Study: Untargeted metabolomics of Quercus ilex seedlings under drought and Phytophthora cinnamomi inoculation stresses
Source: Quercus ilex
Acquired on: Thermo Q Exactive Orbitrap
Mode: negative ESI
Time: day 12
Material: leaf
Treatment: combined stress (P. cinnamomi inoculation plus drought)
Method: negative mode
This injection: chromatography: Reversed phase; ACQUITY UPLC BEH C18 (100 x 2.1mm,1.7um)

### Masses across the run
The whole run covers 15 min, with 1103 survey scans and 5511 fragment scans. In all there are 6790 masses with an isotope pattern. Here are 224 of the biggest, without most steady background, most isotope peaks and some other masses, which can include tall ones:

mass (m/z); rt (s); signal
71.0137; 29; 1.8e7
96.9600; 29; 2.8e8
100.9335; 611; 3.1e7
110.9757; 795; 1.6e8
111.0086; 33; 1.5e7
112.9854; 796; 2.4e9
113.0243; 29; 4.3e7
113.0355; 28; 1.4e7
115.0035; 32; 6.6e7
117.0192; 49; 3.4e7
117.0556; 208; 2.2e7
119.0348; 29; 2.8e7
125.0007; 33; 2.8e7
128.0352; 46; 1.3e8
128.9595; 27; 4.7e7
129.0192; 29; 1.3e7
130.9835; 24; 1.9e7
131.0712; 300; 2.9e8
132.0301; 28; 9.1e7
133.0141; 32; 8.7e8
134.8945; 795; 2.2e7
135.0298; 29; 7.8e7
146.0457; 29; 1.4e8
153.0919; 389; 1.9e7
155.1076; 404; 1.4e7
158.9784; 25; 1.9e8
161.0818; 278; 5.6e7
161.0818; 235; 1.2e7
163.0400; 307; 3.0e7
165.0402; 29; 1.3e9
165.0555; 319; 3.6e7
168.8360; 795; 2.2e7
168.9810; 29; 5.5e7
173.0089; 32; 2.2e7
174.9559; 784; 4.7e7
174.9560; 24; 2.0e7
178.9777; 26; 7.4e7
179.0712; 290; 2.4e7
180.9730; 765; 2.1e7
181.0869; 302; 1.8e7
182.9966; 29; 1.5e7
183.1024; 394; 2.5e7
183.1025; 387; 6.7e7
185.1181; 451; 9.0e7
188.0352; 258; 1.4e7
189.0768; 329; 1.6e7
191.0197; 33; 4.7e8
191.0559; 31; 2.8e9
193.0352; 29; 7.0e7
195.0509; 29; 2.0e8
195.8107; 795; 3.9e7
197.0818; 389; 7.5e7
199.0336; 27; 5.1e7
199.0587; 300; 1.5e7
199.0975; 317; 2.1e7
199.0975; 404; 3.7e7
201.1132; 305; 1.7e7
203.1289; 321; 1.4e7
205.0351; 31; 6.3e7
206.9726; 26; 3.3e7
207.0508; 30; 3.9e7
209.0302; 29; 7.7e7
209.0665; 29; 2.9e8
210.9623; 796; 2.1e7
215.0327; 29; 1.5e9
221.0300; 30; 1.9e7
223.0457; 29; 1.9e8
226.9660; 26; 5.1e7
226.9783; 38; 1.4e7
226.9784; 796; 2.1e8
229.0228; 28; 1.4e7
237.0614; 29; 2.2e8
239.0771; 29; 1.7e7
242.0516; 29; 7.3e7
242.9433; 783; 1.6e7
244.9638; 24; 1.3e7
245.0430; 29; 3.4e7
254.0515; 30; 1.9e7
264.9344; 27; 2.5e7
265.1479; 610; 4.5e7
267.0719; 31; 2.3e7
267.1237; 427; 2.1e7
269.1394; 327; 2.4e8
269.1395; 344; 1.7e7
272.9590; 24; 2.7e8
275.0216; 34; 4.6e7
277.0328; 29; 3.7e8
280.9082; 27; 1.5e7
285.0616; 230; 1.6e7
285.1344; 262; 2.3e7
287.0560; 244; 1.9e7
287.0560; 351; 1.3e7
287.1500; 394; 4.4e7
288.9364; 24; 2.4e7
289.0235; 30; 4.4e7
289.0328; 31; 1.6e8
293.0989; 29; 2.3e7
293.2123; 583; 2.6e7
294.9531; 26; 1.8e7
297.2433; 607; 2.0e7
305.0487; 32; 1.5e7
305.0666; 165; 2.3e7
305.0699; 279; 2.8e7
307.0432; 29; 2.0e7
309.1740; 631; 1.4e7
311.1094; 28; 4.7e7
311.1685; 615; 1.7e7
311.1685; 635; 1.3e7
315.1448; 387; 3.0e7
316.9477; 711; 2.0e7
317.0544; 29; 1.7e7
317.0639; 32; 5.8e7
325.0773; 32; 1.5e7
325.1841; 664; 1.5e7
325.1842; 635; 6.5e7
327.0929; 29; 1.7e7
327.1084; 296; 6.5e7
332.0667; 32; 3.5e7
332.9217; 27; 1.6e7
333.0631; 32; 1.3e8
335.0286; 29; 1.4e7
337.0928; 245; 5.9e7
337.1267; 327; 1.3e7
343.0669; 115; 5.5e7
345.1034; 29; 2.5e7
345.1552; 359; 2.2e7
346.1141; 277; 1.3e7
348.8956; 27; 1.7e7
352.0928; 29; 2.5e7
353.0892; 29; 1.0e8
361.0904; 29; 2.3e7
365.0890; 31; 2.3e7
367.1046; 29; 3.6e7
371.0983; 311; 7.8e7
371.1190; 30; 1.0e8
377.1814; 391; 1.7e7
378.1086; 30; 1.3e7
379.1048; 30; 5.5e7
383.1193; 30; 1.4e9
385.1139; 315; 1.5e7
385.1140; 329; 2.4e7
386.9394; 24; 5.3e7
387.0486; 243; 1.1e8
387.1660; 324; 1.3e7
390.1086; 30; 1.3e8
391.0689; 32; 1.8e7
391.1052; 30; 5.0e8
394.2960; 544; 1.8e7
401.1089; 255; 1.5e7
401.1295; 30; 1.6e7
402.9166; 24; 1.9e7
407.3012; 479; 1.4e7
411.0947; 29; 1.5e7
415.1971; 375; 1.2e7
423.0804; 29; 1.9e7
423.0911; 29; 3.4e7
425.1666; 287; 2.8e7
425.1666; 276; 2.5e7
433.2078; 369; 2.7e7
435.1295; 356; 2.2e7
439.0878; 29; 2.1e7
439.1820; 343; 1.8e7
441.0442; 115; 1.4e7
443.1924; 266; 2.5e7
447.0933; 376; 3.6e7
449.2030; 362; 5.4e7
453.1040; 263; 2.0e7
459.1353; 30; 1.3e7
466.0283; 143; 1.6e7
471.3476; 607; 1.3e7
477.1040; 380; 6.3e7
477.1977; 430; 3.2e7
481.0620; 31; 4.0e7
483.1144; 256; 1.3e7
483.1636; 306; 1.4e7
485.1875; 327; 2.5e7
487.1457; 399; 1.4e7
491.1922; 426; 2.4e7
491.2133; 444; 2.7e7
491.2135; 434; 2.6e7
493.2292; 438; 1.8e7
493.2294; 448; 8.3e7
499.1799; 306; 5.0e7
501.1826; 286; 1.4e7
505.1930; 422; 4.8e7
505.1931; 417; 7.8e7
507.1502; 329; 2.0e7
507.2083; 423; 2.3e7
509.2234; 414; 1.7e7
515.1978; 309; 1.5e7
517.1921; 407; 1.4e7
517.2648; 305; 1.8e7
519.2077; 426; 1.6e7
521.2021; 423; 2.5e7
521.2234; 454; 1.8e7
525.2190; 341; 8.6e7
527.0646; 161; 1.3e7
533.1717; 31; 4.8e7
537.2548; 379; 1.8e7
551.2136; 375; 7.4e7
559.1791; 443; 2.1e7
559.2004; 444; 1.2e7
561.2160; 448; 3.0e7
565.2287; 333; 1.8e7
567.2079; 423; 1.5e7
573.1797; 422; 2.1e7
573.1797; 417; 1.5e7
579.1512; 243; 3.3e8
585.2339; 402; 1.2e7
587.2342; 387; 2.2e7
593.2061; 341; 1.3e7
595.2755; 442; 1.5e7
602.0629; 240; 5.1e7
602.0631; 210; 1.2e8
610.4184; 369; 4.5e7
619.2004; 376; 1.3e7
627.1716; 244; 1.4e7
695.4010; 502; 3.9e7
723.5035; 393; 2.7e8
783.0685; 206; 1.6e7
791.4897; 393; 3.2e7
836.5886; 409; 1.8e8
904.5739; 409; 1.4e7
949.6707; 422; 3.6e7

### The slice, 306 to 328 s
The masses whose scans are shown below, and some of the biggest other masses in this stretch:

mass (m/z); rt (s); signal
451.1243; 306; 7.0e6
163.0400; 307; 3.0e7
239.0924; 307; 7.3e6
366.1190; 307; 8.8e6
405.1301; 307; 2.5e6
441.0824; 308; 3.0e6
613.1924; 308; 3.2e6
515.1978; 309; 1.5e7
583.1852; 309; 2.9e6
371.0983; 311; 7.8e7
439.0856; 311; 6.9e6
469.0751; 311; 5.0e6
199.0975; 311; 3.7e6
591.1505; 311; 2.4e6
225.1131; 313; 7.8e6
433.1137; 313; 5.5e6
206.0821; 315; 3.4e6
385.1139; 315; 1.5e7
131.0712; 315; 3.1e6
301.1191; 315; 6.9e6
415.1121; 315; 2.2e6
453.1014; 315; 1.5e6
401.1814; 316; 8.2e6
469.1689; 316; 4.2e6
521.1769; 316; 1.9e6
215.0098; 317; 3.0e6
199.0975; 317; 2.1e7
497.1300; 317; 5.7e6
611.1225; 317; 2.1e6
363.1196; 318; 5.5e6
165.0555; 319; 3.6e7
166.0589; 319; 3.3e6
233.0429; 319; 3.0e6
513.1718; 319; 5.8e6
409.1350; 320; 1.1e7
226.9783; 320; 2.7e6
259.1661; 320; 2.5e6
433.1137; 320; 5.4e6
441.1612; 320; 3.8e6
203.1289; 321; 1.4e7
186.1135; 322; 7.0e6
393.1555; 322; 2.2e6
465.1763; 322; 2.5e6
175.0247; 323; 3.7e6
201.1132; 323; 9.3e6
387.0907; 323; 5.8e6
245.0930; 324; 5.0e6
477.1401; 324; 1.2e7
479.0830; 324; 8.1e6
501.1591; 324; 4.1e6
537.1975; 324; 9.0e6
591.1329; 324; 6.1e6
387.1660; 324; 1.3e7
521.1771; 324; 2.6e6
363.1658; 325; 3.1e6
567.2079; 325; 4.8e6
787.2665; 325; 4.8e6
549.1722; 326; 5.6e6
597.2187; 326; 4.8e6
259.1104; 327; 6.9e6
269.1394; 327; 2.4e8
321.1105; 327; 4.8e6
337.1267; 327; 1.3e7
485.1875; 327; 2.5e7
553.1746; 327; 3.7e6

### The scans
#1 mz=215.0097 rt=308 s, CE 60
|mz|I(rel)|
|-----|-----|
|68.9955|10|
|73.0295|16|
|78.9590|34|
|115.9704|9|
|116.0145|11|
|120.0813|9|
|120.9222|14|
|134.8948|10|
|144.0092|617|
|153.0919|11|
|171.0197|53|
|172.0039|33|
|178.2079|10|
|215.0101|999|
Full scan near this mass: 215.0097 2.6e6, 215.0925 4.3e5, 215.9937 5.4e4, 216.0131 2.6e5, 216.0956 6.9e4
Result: Likely formula C10H4N2O4 ([M-H]-, ion C10H3N2O4-). Confidence 0.99.
Structure candidates for C10H4N2O4 [M-H]-, most likely first:
  0.49 pyrrolo[3,4-f]isoindole-1,3,5,7-tetrone, O=c1[nH]c(=O)c2cc3c(=O)[nH]c(=O)c3cc12
  0.11 pyrrolo[3,4-e]isoindole-1,3,6,8-tetrone, O=c1[nH]c(=O)c2c1ccc1c(=O)[nH]c(=O)c12
  0.04 3,5-diiminofuro[3,4-f][2]benzofuran-1,7-dione, N=c1oc(=O)c2cc3c(=O)oc(=N)c3cc12
  0.36 other

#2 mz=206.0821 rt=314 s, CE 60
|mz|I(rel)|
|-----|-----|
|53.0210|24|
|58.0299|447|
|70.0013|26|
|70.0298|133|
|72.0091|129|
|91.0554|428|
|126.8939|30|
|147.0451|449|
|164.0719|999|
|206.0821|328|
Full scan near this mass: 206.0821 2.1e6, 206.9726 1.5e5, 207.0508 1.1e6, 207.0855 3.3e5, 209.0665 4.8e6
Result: C11H13NO3, seen as [M-H]-. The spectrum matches N-acetylphenylalanine, CC(=O)NC(Cc1ccccc1)C(=O)O (MSI level 2).
Annotated peaks:
  58.0299 = C2H4NO- (loss of C9H8O2)
  70.0298 = C3H4NO- (loss of C8H8O2)
  72.0091 = C2H2NO2- (loss of C9H10O)
  91.0554 = C7H7- from *Cc1ccccc1
  147.0451 = C9H7O2- from *C(Cc1ccccc1)C(=O)O
  164.0719 = C9H10NO2- (loss of C2H2O)
  206.0821 = C11H12NO3- (precursor)

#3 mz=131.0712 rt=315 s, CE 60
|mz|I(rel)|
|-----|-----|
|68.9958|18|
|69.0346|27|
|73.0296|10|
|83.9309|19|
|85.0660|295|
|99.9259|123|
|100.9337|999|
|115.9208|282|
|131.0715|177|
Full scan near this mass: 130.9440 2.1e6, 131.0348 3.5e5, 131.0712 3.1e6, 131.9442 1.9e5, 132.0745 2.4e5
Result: Reads as inorganic or metal-containing ion. Confidence 0.80.

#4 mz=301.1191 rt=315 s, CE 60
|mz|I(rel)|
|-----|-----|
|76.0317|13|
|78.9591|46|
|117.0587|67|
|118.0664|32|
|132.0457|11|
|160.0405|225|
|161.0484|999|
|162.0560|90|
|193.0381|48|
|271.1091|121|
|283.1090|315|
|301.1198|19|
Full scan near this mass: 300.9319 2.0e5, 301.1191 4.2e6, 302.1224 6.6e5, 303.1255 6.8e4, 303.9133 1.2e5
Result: Best ion formula, uncertain: C16H17N2O4-. Confidence 0.60.
Structure candidates for C16H18N2O4 [M-H]-, most likely first:
  0.16 Cc1ncc(CO)c(C2NCCc3cc(O)c(O)cc32)c1O
  0.84 other
Annotated peaks:
  160.0405 = C9H6NO2- (loss of C7H11NO2)
  161.0484 = C9H7NO2-•
  162.0560 = C9H8NO2- (loss of C7H9NO2)
  271.1091 = C15H15N2O3- (loss of CH2O)
  283.1090 = C16H15N2O3- (loss of H2O)
  301.1198 = C16H17N2O4- (precursor)

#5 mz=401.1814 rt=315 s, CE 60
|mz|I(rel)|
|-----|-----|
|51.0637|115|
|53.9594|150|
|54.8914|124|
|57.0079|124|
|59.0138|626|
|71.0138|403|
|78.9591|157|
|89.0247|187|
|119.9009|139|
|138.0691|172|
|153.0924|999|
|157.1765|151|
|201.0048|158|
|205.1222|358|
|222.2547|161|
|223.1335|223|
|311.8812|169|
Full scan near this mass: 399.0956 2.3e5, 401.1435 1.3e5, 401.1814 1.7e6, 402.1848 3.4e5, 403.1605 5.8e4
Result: Best ion formula, uncertain: C19H29O9-. Confidence 0.79.
Annotated peaks:
  59.0138 = C2H3O2-
  71.0138 = C3H3O2-
  89.0247 = C3H5O3-
  138.0691 = C8H10O2-•
  153.0924 = C9H13O2-
  201.0048 = C7H5O7-
  223.1335 = C13H19O3- (loss of C6H10O6)

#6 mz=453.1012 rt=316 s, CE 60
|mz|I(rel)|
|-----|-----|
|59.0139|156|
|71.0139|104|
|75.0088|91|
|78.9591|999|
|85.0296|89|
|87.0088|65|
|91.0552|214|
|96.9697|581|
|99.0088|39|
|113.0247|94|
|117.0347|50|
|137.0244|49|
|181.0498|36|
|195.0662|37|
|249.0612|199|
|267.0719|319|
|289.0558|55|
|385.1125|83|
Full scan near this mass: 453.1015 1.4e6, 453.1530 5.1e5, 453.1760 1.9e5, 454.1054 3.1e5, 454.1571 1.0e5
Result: Best ion formula, uncertain: C18H22NaO12-. This ion alone may not settle the call. Some main peaks are unassigned, so the spectrum may be mixed.

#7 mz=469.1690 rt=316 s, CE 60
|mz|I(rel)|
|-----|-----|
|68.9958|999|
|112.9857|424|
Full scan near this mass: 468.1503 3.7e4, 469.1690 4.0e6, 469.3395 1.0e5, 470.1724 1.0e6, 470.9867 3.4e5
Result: Best ion formula, uncertain: C20H30NaO11-. This ion alone may not settle the call. Confidence 0.77.
Annotated peaks:
  68.9958 = CH2NaO2-
  112.9857 = C2H2NaO4-

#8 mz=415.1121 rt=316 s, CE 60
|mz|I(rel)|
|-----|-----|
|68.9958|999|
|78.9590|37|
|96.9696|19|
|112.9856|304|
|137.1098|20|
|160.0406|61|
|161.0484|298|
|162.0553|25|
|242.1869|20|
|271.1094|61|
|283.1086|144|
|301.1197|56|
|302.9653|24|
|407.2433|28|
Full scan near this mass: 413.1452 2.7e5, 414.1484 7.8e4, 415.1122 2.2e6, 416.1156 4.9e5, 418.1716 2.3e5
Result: Formula candidates: C18H18F3N2O6- 0.20.

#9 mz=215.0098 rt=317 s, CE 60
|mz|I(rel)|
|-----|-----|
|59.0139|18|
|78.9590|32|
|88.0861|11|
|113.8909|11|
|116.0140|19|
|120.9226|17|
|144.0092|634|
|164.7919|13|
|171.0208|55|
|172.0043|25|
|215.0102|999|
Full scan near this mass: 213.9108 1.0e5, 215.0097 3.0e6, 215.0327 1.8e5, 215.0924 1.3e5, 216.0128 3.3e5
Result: Likely formula C10H4N2O4 ([M-H]-, ion C10H3N2O4-). Confidence 0.99.
Structure candidates for C10H4N2O4 [M-H]-, most likely first:
  0.49 pyrrolo[3,4-f]isoindole-1,3,5,7-tetrone, O=c1[nH]c(=O)c2cc3c(=O)[nH]c(=O)c3cc12
  0.11 pyrrolo[3,4-e]isoindole-1,3,6,8-tetrone, O=c1[nH]c(=O)c2c1ccc1c(=O)[nH]c(=O)c12
  0.04 3,5-diiminofuro[3,4-f][2]benzofuran-1,7-dione, N=c1oc(=O)c2cc3c(=O)oc(=N)c3cc12
  0.36 other

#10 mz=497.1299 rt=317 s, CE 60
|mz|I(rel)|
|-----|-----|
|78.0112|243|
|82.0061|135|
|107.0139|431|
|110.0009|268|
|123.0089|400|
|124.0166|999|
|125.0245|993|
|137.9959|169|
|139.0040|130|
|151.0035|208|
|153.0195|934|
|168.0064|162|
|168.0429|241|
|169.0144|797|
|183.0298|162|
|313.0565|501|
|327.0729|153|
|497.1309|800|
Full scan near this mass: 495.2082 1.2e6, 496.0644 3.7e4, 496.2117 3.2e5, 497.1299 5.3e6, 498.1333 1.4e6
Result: Ion formula C22H25O13-; adduct and structure open. Confidence 1.00. Class: Organooxygen compounds.
Annotated peaks:
  82.0061 = C4H2O2-•
  124.0166 = C6H4O3-•
  125.0245 = C6H5O3-
  153.0195 = C7H5O4-
  168.0064 = C7H4O5-•
  168.0429 = C8H8O4-•
  169.0144 = C7H5O5-
  183.0298 = C8H7O5-
  313.0565 = C13H13O9- (loss of C9H12O4)
  327.0729 = C14H15O9- (loss of C8H10O4)
  497.1309 = C22H25O13- (precursor)

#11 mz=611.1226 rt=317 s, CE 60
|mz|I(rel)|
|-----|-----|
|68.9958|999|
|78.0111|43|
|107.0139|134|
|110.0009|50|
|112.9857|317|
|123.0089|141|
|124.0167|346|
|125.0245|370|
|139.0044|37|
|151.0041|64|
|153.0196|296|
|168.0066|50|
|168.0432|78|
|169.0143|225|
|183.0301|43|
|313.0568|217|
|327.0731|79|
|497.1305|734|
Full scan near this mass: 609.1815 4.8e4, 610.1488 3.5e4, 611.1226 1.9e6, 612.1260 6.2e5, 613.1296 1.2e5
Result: Ion formula C24H26F3O15-; adduct and structure open. This ion alone may not settle the call. Confidence 0.98.
Annotated peaks:
  68.9958 = CF3-
  112.9857 = C2F3O2-
  124.0167 = C6H4O3-•
  125.0245 = C6H5O3-
  153.0196 = C7H5O4-
  169.0143 = C7H5O5-
  183.0301 = C8H7O5-
  313.0568 = C13H13O9-

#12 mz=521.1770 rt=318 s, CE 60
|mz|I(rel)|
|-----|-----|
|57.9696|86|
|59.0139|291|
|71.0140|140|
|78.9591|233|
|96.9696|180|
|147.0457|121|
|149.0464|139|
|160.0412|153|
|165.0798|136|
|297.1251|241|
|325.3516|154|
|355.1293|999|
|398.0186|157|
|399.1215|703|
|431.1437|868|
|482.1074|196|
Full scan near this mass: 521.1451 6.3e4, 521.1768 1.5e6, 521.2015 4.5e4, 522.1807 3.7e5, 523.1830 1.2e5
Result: Small ions: 71.0140 C3H3O2-, 59.0139 C2H3O2-.

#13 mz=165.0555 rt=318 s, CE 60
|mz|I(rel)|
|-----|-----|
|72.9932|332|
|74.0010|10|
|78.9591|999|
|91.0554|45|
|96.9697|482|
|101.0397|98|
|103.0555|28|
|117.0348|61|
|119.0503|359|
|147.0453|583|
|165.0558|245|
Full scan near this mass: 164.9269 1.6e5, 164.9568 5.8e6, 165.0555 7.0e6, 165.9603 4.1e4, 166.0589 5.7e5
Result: Ion formula C9H9O3-; adduct and structure open.

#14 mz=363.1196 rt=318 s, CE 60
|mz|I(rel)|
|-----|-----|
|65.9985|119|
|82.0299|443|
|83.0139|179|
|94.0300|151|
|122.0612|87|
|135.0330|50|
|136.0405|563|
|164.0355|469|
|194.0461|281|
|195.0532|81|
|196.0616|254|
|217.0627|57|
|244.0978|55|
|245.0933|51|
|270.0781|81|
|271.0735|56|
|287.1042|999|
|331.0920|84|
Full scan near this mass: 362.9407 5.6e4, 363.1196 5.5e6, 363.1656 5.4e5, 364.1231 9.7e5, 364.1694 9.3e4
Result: Likely formula C17H20N2O7 ([M-H]-, ion C17H19N2O7-). Confidence 0.91.
Annotated peaks:
  65.9985 = C3NO-
  82.0299 = C4H4NO-
  83.0139 = C4H3O2-
  94.0300 = C5H4NO-
  122.0612 = C7H8NO-
  136.0405 = C7H6NO2-
  164.0355 = C8H6NO3- (loss of C9H13NO4)
  194.0461 = C9H8NO4- (loss of C8H11NO3)
  196.0616 = C9H10NO4- (loss of C8H9NO3)
  217.0627 = C11H9N2O3- (loss of C6H10O4)
  244.0978 = C14H14NO3- (loss of C3H5NO4)
  245.0933 = C13H13N2O3- (loss of C4H6O4)
  270.0781 = C15H12NO4- (loss of C2H7NO3)
  271.0735 = C14H11N2O4- (loss of C3H8O3)
  287.1042 = C15H15N2O4- (loss of C2H4O3)

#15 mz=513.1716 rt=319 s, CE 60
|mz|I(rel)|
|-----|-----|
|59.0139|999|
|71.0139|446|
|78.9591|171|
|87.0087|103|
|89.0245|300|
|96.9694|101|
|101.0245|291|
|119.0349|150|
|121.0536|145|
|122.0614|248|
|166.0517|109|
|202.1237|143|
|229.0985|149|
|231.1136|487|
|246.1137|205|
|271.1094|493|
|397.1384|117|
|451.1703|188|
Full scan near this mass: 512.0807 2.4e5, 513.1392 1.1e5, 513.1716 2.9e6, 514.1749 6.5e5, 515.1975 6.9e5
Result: Likely formula C22H30N2O12 ([M-H]-, ion C22H29N2O12-). Confidence 0.91.
Annotated peaks:
  59.0139 = C2H3O2-
  71.0139 = C3H3O2-
  87.0087 = C3H3O3-
  89.0245 = C3H5O3-
  101.0245 = C4H5O3-
  119.0349 = C4H7O4-
  121.0536 = C7H7NO-•
  122.0614 = C7H8NO-
  166.0517 = C8H8NO3-
  202.1237 = C13H16NO-
  229.0985 = C13H13N2O2-
  231.1136 = C13H15N2O2-
  246.1137 = C14H16NO3-
  271.1094 = C15H15N2O3-
  397.1384 = C18H23NO9-•

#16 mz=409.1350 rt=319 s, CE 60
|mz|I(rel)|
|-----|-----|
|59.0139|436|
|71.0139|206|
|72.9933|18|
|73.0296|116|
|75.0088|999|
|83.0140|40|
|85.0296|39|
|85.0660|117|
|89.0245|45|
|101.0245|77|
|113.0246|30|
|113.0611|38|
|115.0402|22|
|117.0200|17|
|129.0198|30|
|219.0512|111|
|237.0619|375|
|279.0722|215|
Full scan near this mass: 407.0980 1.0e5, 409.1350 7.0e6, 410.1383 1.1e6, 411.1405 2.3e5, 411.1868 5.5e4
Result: Ion formula C16H25O12-; adduct and structure open. Confidence 0.94.
Annotated peaks:
  59.0139 = C2H3O2-
  71.0139 = C3H3O2-
  73.0296 = C3H5O2-
  75.0088 = C2H3O3-
  85.0660 = C5H9O-
  89.0245 = C3H5O3-
  101.0245 = C4H5O3-
  219.0512 = C8H11O7- (loss of C8H14O5)
  237.0619 = C8H13O8- (loss of C8H12O4)
  279.0722 = C10H15O9- (loss of C6H10O3)

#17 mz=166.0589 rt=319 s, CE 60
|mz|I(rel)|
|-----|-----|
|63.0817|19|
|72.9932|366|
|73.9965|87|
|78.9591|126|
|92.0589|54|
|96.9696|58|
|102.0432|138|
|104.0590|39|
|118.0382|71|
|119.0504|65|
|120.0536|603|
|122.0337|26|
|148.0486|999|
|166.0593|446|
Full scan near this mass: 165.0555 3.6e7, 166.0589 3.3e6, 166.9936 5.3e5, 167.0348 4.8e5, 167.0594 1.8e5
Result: Ion formula C9H9O3-; adduct and structure open. The selected precursor is its M+1 isotope peak.

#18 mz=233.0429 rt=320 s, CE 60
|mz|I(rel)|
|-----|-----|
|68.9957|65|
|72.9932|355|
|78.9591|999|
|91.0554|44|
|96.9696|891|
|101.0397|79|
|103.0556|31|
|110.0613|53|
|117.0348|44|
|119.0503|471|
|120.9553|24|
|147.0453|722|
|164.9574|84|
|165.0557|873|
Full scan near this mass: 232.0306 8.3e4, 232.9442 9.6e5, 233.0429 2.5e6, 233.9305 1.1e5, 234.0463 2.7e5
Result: Ion formula C10H10NaO5-; adduct and structure open. This ion alone may not settle the call. Confidence 0.98.
Annotated peaks:
  68.9957 = CH2NaO2- (loss of C9H8O3)
  72.9932 = C2HO3- (loss of C8H9NaO2)
  91.0554 = C7H7- (loss of C3H3NaO5)
  101.0397 = C8H5- (loss of C2H5NaO5)
  117.0348 = C8H5O- (loss of C2H5NaO4)
  119.0503 = C8H7O- (loss of C2H3NaO4)
  147.0453 = C9H7O2- (loss of CH3NaO3)
  165.0557 = C9H9O3- (loss of CHNaO2)

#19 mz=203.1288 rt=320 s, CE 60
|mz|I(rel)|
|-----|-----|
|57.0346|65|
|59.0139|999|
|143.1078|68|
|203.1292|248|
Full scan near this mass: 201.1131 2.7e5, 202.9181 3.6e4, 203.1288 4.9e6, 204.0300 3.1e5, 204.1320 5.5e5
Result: Ion formula C10H19O4-; adduct and structure open. Confidence 1.00.
Annotated peaks:
  57.0346 = C3H5O- (loss of C7H14O3)
  59.0139 = C2H3O2- (loss of C8H16O2)
  143.1078 = C8H15O2- (loss of C2H4O2)
  203.1292 = C10H19O4- (precursor)

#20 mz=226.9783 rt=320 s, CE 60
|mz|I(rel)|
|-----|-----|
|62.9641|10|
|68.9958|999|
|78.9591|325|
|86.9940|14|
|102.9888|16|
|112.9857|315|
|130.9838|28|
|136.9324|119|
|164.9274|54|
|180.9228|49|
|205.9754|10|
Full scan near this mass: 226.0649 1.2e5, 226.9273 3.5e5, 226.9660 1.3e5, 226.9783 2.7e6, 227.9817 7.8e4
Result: Ion formula C4HF6O4-; adduct and structure open. Confidence 0.98. Class: Carboxylic acids and derivatives.
Annotated peaks:
  68.9958 = CF3- (loss of C3HF3O4)
  112.9857 = C2F3O2- (loss of C2HF3O2)

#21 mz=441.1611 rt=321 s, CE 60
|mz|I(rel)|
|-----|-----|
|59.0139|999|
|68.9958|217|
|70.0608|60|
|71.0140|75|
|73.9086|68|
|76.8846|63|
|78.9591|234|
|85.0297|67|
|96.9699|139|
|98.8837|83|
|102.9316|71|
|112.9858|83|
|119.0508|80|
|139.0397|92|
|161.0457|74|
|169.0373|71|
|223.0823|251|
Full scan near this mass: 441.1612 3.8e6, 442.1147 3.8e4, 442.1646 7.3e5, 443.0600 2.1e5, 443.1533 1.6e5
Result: Best ion formula, uncertain: C17H29O13-. Confidence 0.71.
Annotated peaks:
  59.0139 = C2H3O2-
  71.0140 = C3H3O2-
  85.0297 = C4H5O2-
  119.0508 = C8H7O-
  139.0397 = C7H7O3-
  161.0457 = C6H9O5-
  223.0823 = C8H15O7-

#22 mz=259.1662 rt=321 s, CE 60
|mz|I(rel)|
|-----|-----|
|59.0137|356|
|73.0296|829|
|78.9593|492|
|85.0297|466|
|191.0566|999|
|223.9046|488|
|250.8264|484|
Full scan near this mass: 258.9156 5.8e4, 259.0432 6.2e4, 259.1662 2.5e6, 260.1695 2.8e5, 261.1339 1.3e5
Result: Best ion formula, uncertain: C12H23N2O4-. Some main peaks are unassigned, so the spectrum may be mixed.

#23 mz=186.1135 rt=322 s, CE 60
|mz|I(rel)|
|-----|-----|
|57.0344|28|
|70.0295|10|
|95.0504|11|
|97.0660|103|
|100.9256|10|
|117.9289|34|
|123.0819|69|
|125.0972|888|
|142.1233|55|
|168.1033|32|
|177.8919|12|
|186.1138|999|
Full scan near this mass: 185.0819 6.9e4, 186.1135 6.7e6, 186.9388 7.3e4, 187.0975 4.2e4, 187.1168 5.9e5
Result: [M-H]- of C9H17NO3; best candidate, uncertain: 9-amino-9-oxononanoic acid, NC(=O)CCCCCCCC(=O)O. Confidence 0.60.
Structure candidates for C9H17NO3 [M-H]-, most likely first:
  0.60 9-amino-9-oxononanoic acid, NC(=O)CCCCCCCC(=O)O
  0.04 8-amino-2-methyl-8-oxooctanoic acid, CC(CCCCCC(N)=O)C(=O)O
  0.36 other
Annotated peaks:
  97.0660 = C6H9O- (loss of C3H7NO2)
  123.0819 = C8H11O- (loss of CH5NO2)
  125.0972 = C8H13O- (loss of CH3NO2)
  142.1233 = C8H16NO- (loss of CO2)
  186.1138 = C9H16NO3- (precursor)

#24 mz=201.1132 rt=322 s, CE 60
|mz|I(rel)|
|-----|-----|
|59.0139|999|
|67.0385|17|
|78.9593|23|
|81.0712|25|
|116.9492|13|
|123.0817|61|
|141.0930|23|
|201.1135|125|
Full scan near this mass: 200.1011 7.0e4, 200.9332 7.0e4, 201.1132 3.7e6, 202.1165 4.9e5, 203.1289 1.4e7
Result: Ion formula C10H17O4-; adduct and structure open. Confidence 1.00.
Annotated peaks:
  59.0139 = C2H3O2- (loss of C8H14O2)
  123.0817 = C8H11O- (loss of C2H6O3)
  201.1135 = C10H17O4- (precursor)

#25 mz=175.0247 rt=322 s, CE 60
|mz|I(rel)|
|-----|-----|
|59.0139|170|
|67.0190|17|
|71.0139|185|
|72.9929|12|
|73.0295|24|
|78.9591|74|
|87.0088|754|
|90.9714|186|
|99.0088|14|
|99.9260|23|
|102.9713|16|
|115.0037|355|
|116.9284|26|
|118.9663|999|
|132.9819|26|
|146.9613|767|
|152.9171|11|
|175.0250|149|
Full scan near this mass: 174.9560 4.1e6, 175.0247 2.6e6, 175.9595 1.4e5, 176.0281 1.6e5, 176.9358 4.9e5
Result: Ion formula C6H7O6-; adduct and structure open. Some main peaks are unassigned, so the spectrum may be mixed. The spectrum may be mixed.

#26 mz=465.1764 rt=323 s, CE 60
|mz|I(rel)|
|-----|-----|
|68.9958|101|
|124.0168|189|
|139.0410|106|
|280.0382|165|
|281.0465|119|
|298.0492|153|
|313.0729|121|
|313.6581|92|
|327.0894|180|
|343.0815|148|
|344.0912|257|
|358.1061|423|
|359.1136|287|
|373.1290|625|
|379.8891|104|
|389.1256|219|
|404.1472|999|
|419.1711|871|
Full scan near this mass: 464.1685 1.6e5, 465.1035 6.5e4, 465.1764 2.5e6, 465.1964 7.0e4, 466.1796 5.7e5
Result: Ion formula C23H29O10-; adduct and structure open. Confidence 0.99.
Annotated peaks:
  124.0168 = C6H4O3-•
  139.0410 = C7H7O3-
  344.0912 = C18H16O7-•
  358.1061 = C19H18O7-•
  359.1136 = C19H19O7- (loss of C4H10O3)
  373.1290 = C20H21O7- (loss of C3H8O3)
  389.1256 = C20H21O8- (loss of C3H8O2)
  404.1472 = C21H24O8-•
  419.1711 = C22H27O8- (loss of CH2O2)

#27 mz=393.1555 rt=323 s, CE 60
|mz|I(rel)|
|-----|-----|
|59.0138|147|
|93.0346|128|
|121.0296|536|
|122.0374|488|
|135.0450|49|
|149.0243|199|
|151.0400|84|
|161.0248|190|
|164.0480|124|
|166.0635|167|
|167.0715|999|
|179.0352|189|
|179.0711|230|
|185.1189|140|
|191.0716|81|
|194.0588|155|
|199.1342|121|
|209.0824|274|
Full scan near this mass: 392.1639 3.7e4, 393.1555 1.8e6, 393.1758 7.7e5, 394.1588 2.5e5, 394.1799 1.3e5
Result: Ion formula C20H25O8-; adduct and structure open. Confidence 0.96.
Annotated peaks:
  59.0138 = C2H3O2-
  93.0346 = C6H5O-
  121.0296 = C7H5O2-
  122.0374 = C7H6O2-•
  135.0450 = C8H7O2-
  149.0243 = C8H5O3-
  151.0400 = C8H7O3-
  161.0248 = C9H5O3-
  164.0480 = C9H8O3-•
  166.0635 = C9H10O3-•
  167.0715 = C9H11O3-
  179.0352 = C9H7O4-
  179.0711 = C10H11O3-
  185.1189 = C10H17O3-
  191.0716 = C11H11O3-
  194.0588 = C10H10O4-•
  199.1342 = C11H19O3- (loss of C9H6O5)
  209.0824 = C11H13O4- (loss of C9H12O4)

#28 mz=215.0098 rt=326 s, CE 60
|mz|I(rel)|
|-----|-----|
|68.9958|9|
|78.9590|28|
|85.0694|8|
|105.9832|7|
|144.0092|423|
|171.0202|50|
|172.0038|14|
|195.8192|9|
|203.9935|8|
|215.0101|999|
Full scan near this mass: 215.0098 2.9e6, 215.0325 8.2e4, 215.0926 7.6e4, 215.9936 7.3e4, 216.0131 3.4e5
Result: Likely formula C10H4N2O4 ([M-H]-, ion C10H3N2O4-). Confidence 0.99.
Structure candidates for C10H4N2O4 [M-H]-, most likely first:
  0.49 pyrrolo[3,4-f]isoindole-1,3,5,7-tetrone, O=c1[nH]c(=O)c2cc3c(=O)[nH]c(=O)c3cc12
  0.11 pyrrolo[3,4-e]isoindole-1,3,6,8-tetrone, O=c1[nH]c(=O)c2c1ccc1c(=O)[nH]c(=O)c12
  0.04 3,5-diiminofuro[3,4-f][2]benzofuran-1,7-dione, N=c1oc(=O)c2cc3c(=O)oc(=N)c3cc12
  0.36 other

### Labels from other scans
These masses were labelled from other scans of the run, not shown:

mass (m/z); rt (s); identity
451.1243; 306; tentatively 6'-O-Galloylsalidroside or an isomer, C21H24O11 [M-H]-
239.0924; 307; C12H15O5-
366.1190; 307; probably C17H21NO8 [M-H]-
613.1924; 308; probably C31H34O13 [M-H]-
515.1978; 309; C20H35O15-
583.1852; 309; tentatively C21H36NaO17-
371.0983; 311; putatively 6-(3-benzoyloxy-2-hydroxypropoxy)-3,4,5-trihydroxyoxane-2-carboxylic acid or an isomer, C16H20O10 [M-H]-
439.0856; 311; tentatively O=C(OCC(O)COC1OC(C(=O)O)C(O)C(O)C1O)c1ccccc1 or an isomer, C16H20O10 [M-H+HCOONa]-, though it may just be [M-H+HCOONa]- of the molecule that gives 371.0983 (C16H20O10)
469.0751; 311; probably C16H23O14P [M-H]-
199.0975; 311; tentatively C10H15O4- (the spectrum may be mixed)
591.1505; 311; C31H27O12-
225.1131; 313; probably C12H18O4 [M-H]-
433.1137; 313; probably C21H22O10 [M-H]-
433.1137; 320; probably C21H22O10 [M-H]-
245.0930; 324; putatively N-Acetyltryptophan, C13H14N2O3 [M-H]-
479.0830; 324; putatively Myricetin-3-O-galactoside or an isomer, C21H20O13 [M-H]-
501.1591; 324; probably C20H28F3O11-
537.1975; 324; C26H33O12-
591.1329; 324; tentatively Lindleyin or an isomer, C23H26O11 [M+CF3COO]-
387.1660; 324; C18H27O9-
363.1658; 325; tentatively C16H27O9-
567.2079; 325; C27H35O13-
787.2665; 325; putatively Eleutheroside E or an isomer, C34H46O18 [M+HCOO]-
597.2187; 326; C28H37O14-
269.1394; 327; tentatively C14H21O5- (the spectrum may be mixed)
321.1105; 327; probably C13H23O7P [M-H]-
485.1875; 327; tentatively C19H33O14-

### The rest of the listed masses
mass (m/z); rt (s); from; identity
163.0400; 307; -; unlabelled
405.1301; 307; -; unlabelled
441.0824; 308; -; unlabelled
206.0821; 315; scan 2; putatively N-acetylphenylalanine, C11H13NO3 [M-H]-
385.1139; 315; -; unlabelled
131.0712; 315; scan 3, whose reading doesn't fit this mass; unlabelled
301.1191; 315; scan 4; tentatively C16H17N2O4-
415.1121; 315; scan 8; unlabelled
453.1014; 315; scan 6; tentatively C18H22NaO12- (the spectrum may be mixed)
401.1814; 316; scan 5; tentatively C19H29O9-
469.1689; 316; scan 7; tentatively C20H30NaO11-
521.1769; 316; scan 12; unlabelled
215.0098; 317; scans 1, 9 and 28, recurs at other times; probably C10H4N2O4 [M-H]- (perhaps background, or a peak's tail)
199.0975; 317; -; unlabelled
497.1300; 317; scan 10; C22H25O13-
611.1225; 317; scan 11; probably C24H26F3O15-
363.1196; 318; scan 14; probably C17H20N2O7 [M-H]-
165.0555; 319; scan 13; probably C9H9O3-
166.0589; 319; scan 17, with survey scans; probably an isotope peak of 165.0555
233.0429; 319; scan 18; probably C10H10NaO5-
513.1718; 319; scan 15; probably C22H30N2O12 [M-H]-
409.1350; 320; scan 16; C16H25O12-
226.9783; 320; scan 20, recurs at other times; C4HF6O4- (perhaps background, or a peak's tail)
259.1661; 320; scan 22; tentatively C12H23N2O4- (the spectrum may be mixed)
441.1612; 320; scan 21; tentatively C17H29O13-
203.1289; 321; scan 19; C10H19O4-
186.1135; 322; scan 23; tentatively 9-amino-9-oxononanoic acid, C9H17NO3 [M-H]-
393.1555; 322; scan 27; C20H25O8-
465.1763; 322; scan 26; C23H29O10-
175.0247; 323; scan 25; probably C6H7O6- (the spectrum may be mixed)
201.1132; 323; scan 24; C10H17O4-
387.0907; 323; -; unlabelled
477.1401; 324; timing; probably [M-H]- of the molecule that gives 591.1329 (tentatively Lindleyin or an isomer)
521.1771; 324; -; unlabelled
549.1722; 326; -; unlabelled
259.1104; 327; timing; probably [M+Cl]- of the molecule that gives 269.1394 (tentatively C13H20O3)
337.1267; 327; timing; probably [M+HCOO+HCOONa]- of the molecule that gives 269.1394 (tentatively C13H20O3)
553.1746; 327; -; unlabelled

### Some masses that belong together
- At 324 s, 2 masses probably come from one molecule, tentatively Lindleyin or an isomer (C23H26O11): 591.1329 [M+CF3COO]- and 477.1401 [M-H]-.
- At 327 s, 3 masses probably come from one molecule, C13H20O3: 269.1394 [M+HCOO]-, 259.1104 [M+Cl]- and 337.1267 [M+HCOO+HCOONa]-.